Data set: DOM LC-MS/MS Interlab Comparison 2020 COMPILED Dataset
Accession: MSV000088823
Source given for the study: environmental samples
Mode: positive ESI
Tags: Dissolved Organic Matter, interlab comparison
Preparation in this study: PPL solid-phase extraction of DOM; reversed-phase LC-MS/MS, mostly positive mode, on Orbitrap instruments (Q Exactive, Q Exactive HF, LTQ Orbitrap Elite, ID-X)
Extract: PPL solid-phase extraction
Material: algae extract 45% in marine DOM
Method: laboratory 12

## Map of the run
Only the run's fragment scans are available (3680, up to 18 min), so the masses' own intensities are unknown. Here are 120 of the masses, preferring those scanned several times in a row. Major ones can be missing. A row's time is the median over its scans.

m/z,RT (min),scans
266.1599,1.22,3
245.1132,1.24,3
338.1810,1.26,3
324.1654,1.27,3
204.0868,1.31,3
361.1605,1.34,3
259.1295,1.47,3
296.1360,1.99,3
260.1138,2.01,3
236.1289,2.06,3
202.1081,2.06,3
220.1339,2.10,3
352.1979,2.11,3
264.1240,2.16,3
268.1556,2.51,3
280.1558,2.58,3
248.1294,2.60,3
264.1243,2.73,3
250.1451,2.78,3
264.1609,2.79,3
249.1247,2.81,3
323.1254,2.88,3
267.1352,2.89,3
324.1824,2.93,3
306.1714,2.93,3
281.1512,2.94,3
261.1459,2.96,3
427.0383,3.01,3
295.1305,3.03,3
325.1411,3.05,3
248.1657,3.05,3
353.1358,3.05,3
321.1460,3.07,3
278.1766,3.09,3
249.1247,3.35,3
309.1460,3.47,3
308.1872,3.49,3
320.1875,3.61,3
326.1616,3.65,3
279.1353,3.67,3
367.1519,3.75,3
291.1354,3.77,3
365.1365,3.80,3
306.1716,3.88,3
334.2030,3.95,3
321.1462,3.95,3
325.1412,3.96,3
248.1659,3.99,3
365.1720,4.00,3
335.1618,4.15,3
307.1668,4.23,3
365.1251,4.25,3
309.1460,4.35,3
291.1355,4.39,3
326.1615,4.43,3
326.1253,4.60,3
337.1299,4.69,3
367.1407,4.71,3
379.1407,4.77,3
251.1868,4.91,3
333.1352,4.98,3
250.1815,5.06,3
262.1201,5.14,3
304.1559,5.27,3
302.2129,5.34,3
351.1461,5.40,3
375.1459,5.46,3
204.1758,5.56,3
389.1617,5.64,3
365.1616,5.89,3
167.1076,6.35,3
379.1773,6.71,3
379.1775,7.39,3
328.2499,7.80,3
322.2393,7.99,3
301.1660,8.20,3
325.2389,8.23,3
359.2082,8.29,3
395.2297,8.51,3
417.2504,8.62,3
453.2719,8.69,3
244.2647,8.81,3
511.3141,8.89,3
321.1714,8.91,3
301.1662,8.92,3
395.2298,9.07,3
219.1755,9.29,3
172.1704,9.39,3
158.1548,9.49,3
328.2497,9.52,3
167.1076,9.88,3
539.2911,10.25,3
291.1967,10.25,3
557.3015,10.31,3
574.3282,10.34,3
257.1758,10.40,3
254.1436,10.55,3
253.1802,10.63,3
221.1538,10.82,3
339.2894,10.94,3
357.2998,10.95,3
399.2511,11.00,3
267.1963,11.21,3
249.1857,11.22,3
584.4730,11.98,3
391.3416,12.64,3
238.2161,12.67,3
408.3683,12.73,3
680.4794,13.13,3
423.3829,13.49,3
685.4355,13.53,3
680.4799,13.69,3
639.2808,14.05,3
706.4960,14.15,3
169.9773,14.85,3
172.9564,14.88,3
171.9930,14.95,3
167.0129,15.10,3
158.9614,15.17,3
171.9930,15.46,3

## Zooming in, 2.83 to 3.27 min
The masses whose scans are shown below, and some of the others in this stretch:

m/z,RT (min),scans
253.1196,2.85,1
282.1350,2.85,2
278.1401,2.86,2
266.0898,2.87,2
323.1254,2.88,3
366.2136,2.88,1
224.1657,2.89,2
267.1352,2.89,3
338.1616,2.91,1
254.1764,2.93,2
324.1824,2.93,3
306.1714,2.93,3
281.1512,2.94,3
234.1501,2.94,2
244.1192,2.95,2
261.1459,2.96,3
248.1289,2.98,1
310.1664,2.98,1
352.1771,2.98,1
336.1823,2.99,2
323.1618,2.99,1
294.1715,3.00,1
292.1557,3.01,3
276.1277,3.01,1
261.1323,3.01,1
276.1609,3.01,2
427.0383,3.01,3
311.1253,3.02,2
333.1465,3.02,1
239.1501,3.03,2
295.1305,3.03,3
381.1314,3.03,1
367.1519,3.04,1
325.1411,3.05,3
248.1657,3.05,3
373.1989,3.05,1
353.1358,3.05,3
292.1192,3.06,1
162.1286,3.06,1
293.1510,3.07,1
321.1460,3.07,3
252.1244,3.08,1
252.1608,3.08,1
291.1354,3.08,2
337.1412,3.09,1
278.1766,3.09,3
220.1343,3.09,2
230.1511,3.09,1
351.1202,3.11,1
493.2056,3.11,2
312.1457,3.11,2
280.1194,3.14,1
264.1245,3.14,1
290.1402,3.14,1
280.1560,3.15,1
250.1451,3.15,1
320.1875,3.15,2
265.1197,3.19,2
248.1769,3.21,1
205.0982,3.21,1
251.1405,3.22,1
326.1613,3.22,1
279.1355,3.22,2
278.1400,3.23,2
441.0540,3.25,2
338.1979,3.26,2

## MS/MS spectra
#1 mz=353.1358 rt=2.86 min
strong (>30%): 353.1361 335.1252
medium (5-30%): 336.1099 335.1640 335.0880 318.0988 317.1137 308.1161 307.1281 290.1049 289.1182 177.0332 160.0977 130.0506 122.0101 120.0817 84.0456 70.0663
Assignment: Tentative composition C16H21N2O7+. (p = 0.63).
Assigned peaks:
- 353.1361 precursor
- 336.1099 C16H18NO7+ loss of NH3
- 335.1252 C16H19N2O6+ loss of H2O
- 318.0988 C16H16NO6+ loss of H2O + NH3
- 317.1137 C16H17N2O5+ loss of 2 H2O
- 308.1161 C15H18NO6+ loss of CH3NO
- 290.1049 C15H16NO5+ loss of CH5NO2
- 289.1182 C12H19NO7+•
- 160.0977 C7H14NO3+ loss of C9H7NO4
- 130.0506 C5H8NO3+
- 122.0101 C2H4NO5+
- 120.0817 C8H10N+
- 84.0456 C4H6NO+
- 70.0663 C4H8N+

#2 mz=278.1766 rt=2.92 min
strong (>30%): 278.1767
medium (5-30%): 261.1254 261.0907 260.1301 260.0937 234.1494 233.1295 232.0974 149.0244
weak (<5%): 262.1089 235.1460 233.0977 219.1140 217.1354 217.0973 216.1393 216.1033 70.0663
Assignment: Tentative composition C16H24NO3+.

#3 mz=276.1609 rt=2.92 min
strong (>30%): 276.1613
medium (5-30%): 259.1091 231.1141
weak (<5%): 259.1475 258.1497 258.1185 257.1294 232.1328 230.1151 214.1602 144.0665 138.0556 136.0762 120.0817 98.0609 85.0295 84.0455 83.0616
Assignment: Tentative composition C16H22NO3+. (p = 0.68).
Assigned peaks:
- 276.1613 precursor
- 258.1497 C16H20NO2+ loss of H2O
- 214.1602 C15H20N+ loss of CH2O3
- 144.0665 C6H10NO3+ loss of C10H12
- 138.0556 C7H8NO2+ loss of C9H14O
- 136.0762 C8H10NO+ loss of C8H12O2
- 120.0817 C8H10N+ loss of C8H12O3
- 98.0609 C5H8NO+ loss of C11H14O2
- 85.0295 C4H5O2+ loss of C12H17NO
- 84.0455 C4H6NO+ loss of C12H16O2

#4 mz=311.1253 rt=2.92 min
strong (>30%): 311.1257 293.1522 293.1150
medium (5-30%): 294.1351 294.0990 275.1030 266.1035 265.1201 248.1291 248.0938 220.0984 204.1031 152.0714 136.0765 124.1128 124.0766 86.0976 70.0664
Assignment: Likely formula C14H18N2O6 ([M+H]+, ion C14H19N2O6+). (p = 0.83).
Assigned peaks:
- 311.1257 precursor
- 294.0990 C14H16NO6+ loss of NH3
- 293.1150 C14H17N2O5+ loss of H2O
- 275.1030 C14H15N2O4+ loss of 2 H2O
- 266.1035 C13H16NO5+ loss of CH3NO
- 265.1201 C13H17N2O4+ loss of CH2O2
- 248.0938 C13H14NO4+ loss of CH5NO2
- 220.0984 C12H14NO3+ loss of C2H5NO3
- 204.1031 C12H14NO2+ loss of C2H5NO4
- 152.0714 C8H10NO2+ loss of C6H9NO4
- 136.0765 C8H10NO+ loss of C6H9NO5
- 124.1128 C8H14N+ loss of C6H5NO6
- 124.0766 C7H10NO+ loss of C7H9NO5
- 86.0976 C5H12N+
- 70.0664 C4H8N+

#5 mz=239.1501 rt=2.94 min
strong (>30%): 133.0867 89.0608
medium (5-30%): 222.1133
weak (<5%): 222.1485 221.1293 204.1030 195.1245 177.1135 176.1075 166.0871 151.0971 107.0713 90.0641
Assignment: Likely pentaethylene glycol, OCCOCCOCCOCCOCCO (C10H22O6, [M+H]+). (p = 0.83). Class: Organooxygen compounds.
Assigned peaks:
- 89.0608 C4H9O2+ (*CCOCCO)
Ranked candidates for C10H22O6 [M+H]+:
- pentaethylene glycol, OCCOCCOCCOCCOCCO (83%)
- other (17%)

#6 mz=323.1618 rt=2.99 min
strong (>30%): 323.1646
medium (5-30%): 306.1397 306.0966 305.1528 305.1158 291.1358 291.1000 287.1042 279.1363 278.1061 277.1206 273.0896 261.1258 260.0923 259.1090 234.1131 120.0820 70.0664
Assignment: Neutral losses: H2O to 305.1528, CH4O to 291.1358, C2H6O to 277.1206, C8H13NO5 to 120.0820. Fragments with one fitting formula: 120.0820 C8H10N+, 70.0664 C4H8N+. Possible markers: 120.0820 (phenylalanine immonium), 70.0664 (proline immonium).

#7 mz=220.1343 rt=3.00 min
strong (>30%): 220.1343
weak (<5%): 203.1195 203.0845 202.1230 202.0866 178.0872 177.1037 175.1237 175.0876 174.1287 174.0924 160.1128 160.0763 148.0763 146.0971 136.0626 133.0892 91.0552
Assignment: Likely formula C13H17NO2 ([M+H]+, ion C13H18NO2+). (p = 0.77).
Assigned peaks:
- 220.1343 precursor
- 202.1230 C13H16NO+ loss of H2O
- 178.0872 C10H12NO2+ loss of C3H6
- 174.1287 C12H16N+ loss of CH2O2
- 174.0924 C11H12NO+ loss of C2H6O
- 160.1128 C11H14N+ loss of C2H4O2
- 160.0763 C10H10NO+ loss of C3H8O
- 148.0763 C9H10NO+ loss of C4H8O
- 146.0971 C10H12N+ loss of C3H6O2
- 91.0552 C7H7+ loss of C6H11NO2

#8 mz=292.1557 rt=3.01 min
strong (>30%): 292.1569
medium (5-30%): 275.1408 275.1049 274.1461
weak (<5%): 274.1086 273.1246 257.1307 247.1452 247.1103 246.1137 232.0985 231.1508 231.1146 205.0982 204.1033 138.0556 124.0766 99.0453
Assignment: Tentative composition C16H22NO4+. (p = 0.88).
Assigned peaks:
- 292.1569 precursor
- 274.1461 C16H20NO3+ loss of H2O
- 246.1137 C14H16NO3+ loss of C2H6O
- 232.0985 C13H14NO3+ loss of C3H8O
- 204.1033 C12H14NO2+ loss of C4H8O2
- 138.0556 C7H8NO2+ loss of C9H14O2
- 124.0766 C7H10NO+ loss of C9H12O3
- 99.0453 C5H7O2+ loss of C11H15NO2

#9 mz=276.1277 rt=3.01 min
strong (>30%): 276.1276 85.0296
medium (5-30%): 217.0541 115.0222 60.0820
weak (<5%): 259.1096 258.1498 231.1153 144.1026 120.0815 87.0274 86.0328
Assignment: Tentative composition C12H22NO4S+. (p = 0.88).
Assigned peaks:
- 276.1276 precursor
- 217.0541 C9H13O4S+ loss of C3H9N
- 115.0222 C5H7OS+ loss of C7H15NO3
- 85.0296 C4H5O2+ loss of C8H17NO2S
- 60.0820 C3H10N+

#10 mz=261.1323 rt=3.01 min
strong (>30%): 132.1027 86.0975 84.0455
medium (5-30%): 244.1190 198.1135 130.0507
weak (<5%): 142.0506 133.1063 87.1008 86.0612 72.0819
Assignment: Elutes with scan 5, and together they fit one molecule, C10H22O6, as [M+H]+ there and [M+Na]+ here. From this scan alone: Fragments with one fitting formula: 86.0975 C5H12N+, 84.0455 C4H6NO+. Possible markers: 86.0975 (leucine or isoleucine immonium), 84.0455 (glutamate or glutamine fragment).

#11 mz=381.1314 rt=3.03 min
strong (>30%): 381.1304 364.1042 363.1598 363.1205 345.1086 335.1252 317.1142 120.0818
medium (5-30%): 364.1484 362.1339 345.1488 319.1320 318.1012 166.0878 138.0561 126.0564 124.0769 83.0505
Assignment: Neutral losses: NH3 to 364.1042, H2O to 363.1205, CH2O2 to 335.1252, CH2O2 + H2O to 317.1142. Fragments with one fitting formula: 138.0561 C7H8NO2+, 126.0564 C6H8NO2+, 124.0769 C7H10NO+, 120.0818 C8H10N+, 83.0505 C5H7O+. Possible markers: 120.0818 (phenylalanine immonium).

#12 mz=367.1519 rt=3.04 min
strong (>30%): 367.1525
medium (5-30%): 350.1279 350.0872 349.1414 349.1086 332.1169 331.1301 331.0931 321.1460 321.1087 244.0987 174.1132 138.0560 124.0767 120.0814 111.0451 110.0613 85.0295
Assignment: Tentative composition C17H23N2O7+. (p = 0.81).
Assigned peaks:
- 367.1525 precursor
- 349.1414 C17H21N2O6+ loss of H2O
- 331.1301 C17H19N2O5+ loss of 2 H2O
- 321.1460 C16H21N2O5+ loss of CH2O2
- 321.1087 C15H17N2O6+ loss of C2H6O
- 244.0987 C14H14NO3+ loss of C3H9NO4
- 174.1132 C8H16NO3+ loss of C9H7NO4
- 138.0560 C7H8NO2+
- 124.0767 C7H10NO+
- 120.0814 C8H10N+
- 111.0451 C6H7O2+
- 110.0613 C6H8NO+
- 85.0295 C4H5O2+

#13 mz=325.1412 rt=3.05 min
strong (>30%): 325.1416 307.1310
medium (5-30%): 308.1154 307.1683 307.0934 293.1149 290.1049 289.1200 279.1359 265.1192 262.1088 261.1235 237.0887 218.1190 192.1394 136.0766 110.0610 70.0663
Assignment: Likely formula C15H20N2O6 ([M+H]+, ion C15H21N2O6+). (p = 0.71).
Assigned peaks:
- 325.1416 precursor
- 308.1154 C15H18NO6+ loss of NH3
- 307.1310 C15H19N2O5+ loss of H2O
- 293.1149 C14H17N2O5+ loss of CH4O
- 290.1049 C15H16NO5+ loss of H2O + NH3
- 289.1200 C15H17N2O4+ loss of 2 H2O
- 279.1359 C14H19N2O4+ loss of CH2O2
- 265.1192 C13H17N2O4+ loss of C2H4O2
- 262.1088 C14H16NO4+ loss of CH5NO2
- 261.1235 C14H17N2O3+ loss of CH2O2 + H2O
- 237.0887 C11H13N2O4+ loss of C4H8O2
- 218.1190 C13H16NO2+ loss of C2H5NO4
- 192.1394 C12H18NO+ loss of C3H3NO5
- 136.0766 C8H10NO+ loss of C7H11NO5
- 110.0610 C6H8NO+
- 70.0663 C4H8N+

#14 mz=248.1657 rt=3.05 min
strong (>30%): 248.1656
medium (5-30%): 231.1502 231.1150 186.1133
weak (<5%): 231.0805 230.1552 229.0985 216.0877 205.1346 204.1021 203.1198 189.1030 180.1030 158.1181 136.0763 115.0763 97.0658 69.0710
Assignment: Tentative composition C15H22NO2+.

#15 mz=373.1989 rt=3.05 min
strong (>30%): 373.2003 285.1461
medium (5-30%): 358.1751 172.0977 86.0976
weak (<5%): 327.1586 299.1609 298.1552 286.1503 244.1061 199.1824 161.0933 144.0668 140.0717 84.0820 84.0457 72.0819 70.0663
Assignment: Fragments with one fitting formula: 86.0976 C5H12N+, 84.0820 C5H10N+, 84.0457 C4H6NO+, 72.0819 C4H10N+, 70.0663 C4H8N+. Possible markers: 86.0976 (leucine or isoleucine immonium). Formula candidates: C17H29N2O7+, score 0.34.

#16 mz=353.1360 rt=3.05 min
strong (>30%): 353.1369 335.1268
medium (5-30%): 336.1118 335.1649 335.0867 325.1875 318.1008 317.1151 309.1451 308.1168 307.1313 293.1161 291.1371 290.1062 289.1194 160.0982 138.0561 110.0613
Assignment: Tentative composition C16H21N2O7+. (p = 0.85).
Assigned peaks:
- 353.1369 precursor
- 335.1268 C16H19N2O6+ loss of H2O
- 318.1008 C16H16NO6+ loss of H2O + NH3
- 317.1151 C16H17N2O5+ loss of 2 H2O
- 309.1451 C15H21N2O5+ loss of CO2
- 307.1313 C15H19N2O5+ loss of CH2O2
- 293.1161 C14H17N2O5+ loss of C2H4O2
- 291.1371 C15H19N2O4+ loss of CH2O3
- 289.1194 C15H17N2O4+ loss of CH2O2 + H2O
- 160.0982 C7H14NO3+ loss of C9H7NO4
- 138.0561 C7H8NO2+
- 110.0613 C6H8NO+

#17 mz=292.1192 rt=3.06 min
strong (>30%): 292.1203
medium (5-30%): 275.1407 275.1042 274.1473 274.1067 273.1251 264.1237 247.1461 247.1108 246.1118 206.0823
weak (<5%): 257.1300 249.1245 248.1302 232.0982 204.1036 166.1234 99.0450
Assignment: The ion is C15H18NO5+. A better scan would help confirm this.

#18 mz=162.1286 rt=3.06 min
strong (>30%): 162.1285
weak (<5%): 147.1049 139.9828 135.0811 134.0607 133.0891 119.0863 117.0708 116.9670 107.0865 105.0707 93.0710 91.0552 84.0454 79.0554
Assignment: The ion is C11H16N+.

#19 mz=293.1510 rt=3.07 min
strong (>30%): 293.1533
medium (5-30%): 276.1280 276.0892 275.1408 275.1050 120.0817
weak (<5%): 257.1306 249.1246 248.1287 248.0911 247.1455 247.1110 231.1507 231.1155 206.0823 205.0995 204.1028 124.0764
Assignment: Likely formula C15H20N2O4 ([M+H]+, ion C15H21N2O4+). (p = 0.78).
Assigned peaks:
- 293.1533 precursor
- 275.1408 C15H19N2O3+ loss of H2O
- 257.1306 C15H17N2O2+ loss of 2 H2O
- 249.1246 C13H17N2O3+ loss of C2H4O
- 248.1287 C14H18NO3+ loss of CH3NO
- 247.1455 C14H19N2O2+ loss of CH2O2
- 231.1507 C14H19N2O+ loss of CH2O3
- 231.1155 C13H15N2O2+ loss of C2H6O2
- 206.0823 C11H12NO3+ loss of C4H9NO
- 205.0995 C11H13N2O2+ loss of C4H8O2
- 204.1028 C12H14NO2+ loss of C3H7NO2
- 124.0764 C7H10NO+ loss of C8H11NO3
- 120.0817 C8H10N+ loss of C7H11NO4

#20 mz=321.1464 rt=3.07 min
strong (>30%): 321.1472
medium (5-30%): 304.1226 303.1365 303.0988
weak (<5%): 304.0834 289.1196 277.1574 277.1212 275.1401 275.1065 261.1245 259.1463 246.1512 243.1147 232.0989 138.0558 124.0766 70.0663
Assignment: Tentative composition C16H21N2O5+. (p = 0.81).
Assigned peaks:
- 321.1472 precursor
- 303.1365 C16H19N2O4+ loss of H2O
- 289.1196 C15H17N2O4+ loss of CH4O
- 277.1574 C15H21N2O3+ loss of CO2
- 277.1212 C14H17N2O4+ loss of C2H4O
- 275.1401 C15H19N2O3+ loss of CH2O2
- 261.1245 C14H17N2O3+ loss of C2H4O2
- 259.1463 C15H19N2O2+ loss of CH2O3
- 246.1512 C15H20NO2+ loss of CHNO3
- 243.1147 C14H15N2O2+ loss of C2H6O3
- 232.0989 C13H14NO3+ loss of C3H7NO2
- 138.0558 C7H8NO2+ loss of C9H13NO3
- 124.0766 C7H10NO+ loss of C9H11NO4
- 70.0663 C4H8N+

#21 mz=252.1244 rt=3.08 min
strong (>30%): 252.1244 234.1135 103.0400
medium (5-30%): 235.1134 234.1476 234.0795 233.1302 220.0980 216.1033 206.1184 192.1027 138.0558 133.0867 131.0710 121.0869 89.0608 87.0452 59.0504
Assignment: Likely formula C13H17NO4 ([M+H]+, ion C13H18NO4+). (p = 0.97).
Assigned peaks:
- 252.1244 precursor
- 234.1135 C13H16NO3+ loss of H2O
- 220.0980 C12H14NO3+ loss of CH4O
- 216.1033 C13H14NO2+ loss of 2 H2O
- 206.1184 C12H16NO2+ loss of CH2O2
- 192.1027 C11H14NO2+ loss of C2H4O2
- 138.0558 C7H8NO2+ loss of C6H10O2
- 131.0710 C6H11O3+ loss of C7H7NO
- 103.0400 C4H7O3+ loss of C9H11NO
- 89.0608 C4H9O2+ loss of C9H9NO2
- 87.0452 C4H7O2+ loss of C9H11NO2
- 59.0504 C3H7O+ loss of C10H11NO3

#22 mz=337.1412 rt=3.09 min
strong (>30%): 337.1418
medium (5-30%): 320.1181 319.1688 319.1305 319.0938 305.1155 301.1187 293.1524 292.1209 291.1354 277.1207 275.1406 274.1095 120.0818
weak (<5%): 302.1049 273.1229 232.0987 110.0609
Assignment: The ion is C16H21N2O6+. (p = 0.98).
Assigned peaks:
- 337.1418 precursor
- 319.1305 C16H19N2O5+ loss of H2O
- 305.1155 C15H17N2O5+ loss of CH4O
- 302.1049 C16H16NO5+ loss of H2O + NH3
- 301.1187 C16H17N2O4+ loss of 2 H2O
- 293.1524 C15H21N2O4+ loss of CO2
- 292.1209 C15H18NO5+ loss of CH3NO
- 291.1354 C15H19N2O4+ loss of CH2O2
- 277.1207 C14H17N2O4+ loss of C2H4O2
- 275.1406 C15H19N2O3+ loss of CH2O3
- 274.1095 C15H16NO4+ loss of CH5NO2
- 273.1229 C12H19NO6+•
- 232.0987 C13H14NO3+ loss of C3H7NO3
- 120.0818 C8H10N+
- 110.0609 C6H8NO+

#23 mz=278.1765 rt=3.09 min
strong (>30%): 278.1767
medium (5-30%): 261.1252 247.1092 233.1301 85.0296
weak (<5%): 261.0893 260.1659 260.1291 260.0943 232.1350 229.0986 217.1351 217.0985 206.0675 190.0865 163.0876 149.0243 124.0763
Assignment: Tentative composition C16H24NO3+. A better scan would help confirm this.

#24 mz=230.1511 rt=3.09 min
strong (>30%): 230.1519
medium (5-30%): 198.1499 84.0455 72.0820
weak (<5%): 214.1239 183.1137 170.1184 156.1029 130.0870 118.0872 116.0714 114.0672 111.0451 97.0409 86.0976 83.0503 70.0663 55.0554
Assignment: Fragments with one fitting formula: 118.0872 C5H12NO2+, 116.0714 C5H10NO2+, 111.0451 C6H7O2+, 97.0409 C4H5N2O+, 86.0976 C5H12N+, 84.0455 C4H6NO+, 83.0503 C5H7O+, 72.0820 C4H10N+, 70.0663 C4H8N+, 55.0554 C4H7+. Possible markers: 86.0976 (leucine or isoleucine immonium), 84.0455 (glutamate or glutamine fragment), 70.0663 (proline immonium). Formula candidates: C10H20N3O3+, score 0.36.

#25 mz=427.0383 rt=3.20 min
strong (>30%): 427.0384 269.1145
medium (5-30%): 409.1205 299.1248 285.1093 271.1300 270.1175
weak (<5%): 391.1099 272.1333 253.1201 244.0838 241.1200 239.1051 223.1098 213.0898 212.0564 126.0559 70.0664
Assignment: Fragments with one fitting formula: 126.0559 C6H8NO2+, 70.0664 C4H8N+.

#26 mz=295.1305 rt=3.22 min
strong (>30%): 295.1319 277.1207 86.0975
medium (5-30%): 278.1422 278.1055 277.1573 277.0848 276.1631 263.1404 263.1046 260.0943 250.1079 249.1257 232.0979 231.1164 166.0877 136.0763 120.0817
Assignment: The ion is C14H19N2O5+. (p = 1.00).
Assigned peaks:
- 295.1319 precursor
- 278.1055 C14H16NO5+ loss of NH3
- 277.1207 C14H17N2O4+ loss of H2O
- 263.1046 C13H15N2O4+ loss of CH4O
- 260.0943 C14H14NO4+ loss of H2O + NH3
- 250.1079 C13H16NO4+ loss of CH3NO
- 249.1257 C13H17N2O3+ loss of CH2O2
- 232.0979 C13H14NO3+ loss of CH5NO2
- 166.0877 C9H12NO2+ loss of C5H7NO3
- 136.0763 C8H10NO+ loss of C6H9NO4
- 120.0817 C8H10N+ loss of C6H9NO5
- 86.0975 C5H12N+

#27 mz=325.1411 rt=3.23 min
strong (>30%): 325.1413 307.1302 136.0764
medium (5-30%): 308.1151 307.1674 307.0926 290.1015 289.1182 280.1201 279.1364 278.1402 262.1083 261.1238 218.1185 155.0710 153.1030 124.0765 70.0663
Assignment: The ion is C15H21N2O6+. (p = 0.99).
Assigned peaks:
- 325.1413 precursor
- 308.1151 C15H18NO6+ loss of NH3
- 307.1302 C15H19N2O5+ loss of H2O
- 280.1201 C14H18NO5+ loss of CH3NO
- 279.1364 C14H19N2O4+ loss of CH2O2
- 262.1083 C14H16NO4+ loss of CH5NO2
- 261.1238 C14H17N2O3+ loss of CH2O2 + H2O
- 218.1185 C13H16NO2+ loss of C2H5NO4
- 155.0710 C8H11O3+ loss of C7H10N2O3
- 153.1030 C8H13N2O+ loss of C7H8O5
- 136.0764 C8H10NO+ loss of C7H11NO5
- 124.0765 C7H10NO+
- 70.0663 C4H8N+

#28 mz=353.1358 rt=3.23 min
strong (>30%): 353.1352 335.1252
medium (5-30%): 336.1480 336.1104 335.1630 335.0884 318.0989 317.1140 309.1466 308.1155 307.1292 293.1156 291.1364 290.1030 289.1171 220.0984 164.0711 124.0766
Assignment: Tentative composition C16H21N2O7+. (p = 0.60).
Assigned peaks:
- 353.1352 precursor
- 336.1104 C16H18NO7+ loss of NH3
- 335.1252 C16H19N2O6+ loss of H2O
- 318.0989 C16H16NO6+ loss of H2O + NH3
- 317.1140 C16H17N2O5+ loss of 2 H2O
- 309.1466 C15H21N2O5+ loss of CO2
- 308.1155 C15H18NO6+ loss of CH3NO
- 307.1292 C15H19N2O5+ loss of CH2O2
- 293.1156 C14H17N2O5+ loss of C2H4O2
- 291.1364 C15H19N2O4+ loss of CH2O3
- 290.1030 C15H16NO5+ loss of CH5NO2
- 289.1171 C12H19NO7+•
- 220.0984 C12H14NO3+ loss of C4H7NO4
- 164.0711 C9H10NO2+ loss of C7H11NO5
- 124.0766 C7H10NO+

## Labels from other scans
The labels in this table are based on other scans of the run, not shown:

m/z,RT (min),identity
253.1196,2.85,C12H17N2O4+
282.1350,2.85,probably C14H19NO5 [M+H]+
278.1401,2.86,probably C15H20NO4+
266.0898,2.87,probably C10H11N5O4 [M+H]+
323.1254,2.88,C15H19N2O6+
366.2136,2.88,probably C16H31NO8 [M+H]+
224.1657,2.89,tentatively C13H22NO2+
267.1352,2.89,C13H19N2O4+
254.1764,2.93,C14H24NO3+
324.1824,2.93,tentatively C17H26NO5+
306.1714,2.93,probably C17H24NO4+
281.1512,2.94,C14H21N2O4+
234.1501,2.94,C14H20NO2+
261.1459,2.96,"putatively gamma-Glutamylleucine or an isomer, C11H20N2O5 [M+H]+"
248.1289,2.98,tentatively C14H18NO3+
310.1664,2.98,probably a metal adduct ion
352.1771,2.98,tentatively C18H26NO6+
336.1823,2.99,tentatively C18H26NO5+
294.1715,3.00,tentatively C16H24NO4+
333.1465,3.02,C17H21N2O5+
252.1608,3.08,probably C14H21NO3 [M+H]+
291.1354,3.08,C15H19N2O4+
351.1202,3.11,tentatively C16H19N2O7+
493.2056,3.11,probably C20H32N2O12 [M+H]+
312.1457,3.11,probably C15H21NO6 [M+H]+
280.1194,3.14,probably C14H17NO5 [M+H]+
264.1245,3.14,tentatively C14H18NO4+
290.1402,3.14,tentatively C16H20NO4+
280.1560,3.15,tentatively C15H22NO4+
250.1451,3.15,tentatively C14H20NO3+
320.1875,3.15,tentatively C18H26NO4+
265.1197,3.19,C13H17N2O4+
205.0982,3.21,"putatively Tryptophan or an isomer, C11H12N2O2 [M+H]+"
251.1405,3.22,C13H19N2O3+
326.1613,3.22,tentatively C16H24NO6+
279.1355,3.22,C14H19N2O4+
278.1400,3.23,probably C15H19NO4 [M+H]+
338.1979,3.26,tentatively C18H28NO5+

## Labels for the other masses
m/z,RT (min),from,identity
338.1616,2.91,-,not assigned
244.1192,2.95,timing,probably [M+H-NH3]+ of the molecule that gives 261.1459 (putatively gamma-Glutamylleucine or an isomer)
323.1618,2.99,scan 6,not assigned
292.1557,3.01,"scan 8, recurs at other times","tentatively C16H22NO4+ (perhaps background, or a peak's tail)"
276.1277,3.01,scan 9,tentatively C12H22NO4S+
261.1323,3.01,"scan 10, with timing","probably [M+Na]+ of the molecule that gives 239.1501 (likely pentaethylene glycol), usually a lab contaminant"
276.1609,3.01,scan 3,tentatively C16H22NO3+
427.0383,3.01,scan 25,not assigned
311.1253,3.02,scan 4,probably C14H18N2O6 [M+H]+
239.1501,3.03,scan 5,"likely pentaethylene glycol, C10H22O6 [M+H]+, usually a lab contaminant"
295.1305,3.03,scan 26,C14H19N2O5+
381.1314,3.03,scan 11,not assigned
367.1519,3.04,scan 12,tentatively C17H23N2O7+
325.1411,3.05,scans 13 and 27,probably C15H20N2O6 [M+H]+
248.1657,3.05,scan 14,tentatively C15H22NO2+
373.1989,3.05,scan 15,not assigned
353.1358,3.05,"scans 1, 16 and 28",tentatively C16H21N2O7+
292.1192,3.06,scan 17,probably C15H18NO5+
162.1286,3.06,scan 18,probably C11H16N+
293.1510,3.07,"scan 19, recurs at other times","probably C15H20N2O4 [M+H]+ (perhaps background, or a peak's tail)"
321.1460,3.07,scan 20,tentatively C16H21N2O5+
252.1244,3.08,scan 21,probably C13H17NO4 [M+H]+
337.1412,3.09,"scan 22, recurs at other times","C16H21N2O6+ (perhaps background, or a peak's tail)"
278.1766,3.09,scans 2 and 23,tentatively C16H24NO3+
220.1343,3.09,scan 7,probably C13H17NO2 [M+H]+
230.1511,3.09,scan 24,not assigned
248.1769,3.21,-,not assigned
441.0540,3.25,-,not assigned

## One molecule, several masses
- At 2.96 min, 2 masses probably come from one molecule, putatively gamma-Glutamylleucine or an isomer (C11H20N2O5): 261.1459 [M+H]+ and 244.1192 [M+H-NH3]+.
- At 3.03 min, 2 masses probably come from one molecule, likely pentaethylene glycol (C10H22O6), usually a lab contaminant: 239.1501 [M+H]+ and 261.1323 [M+Na]+.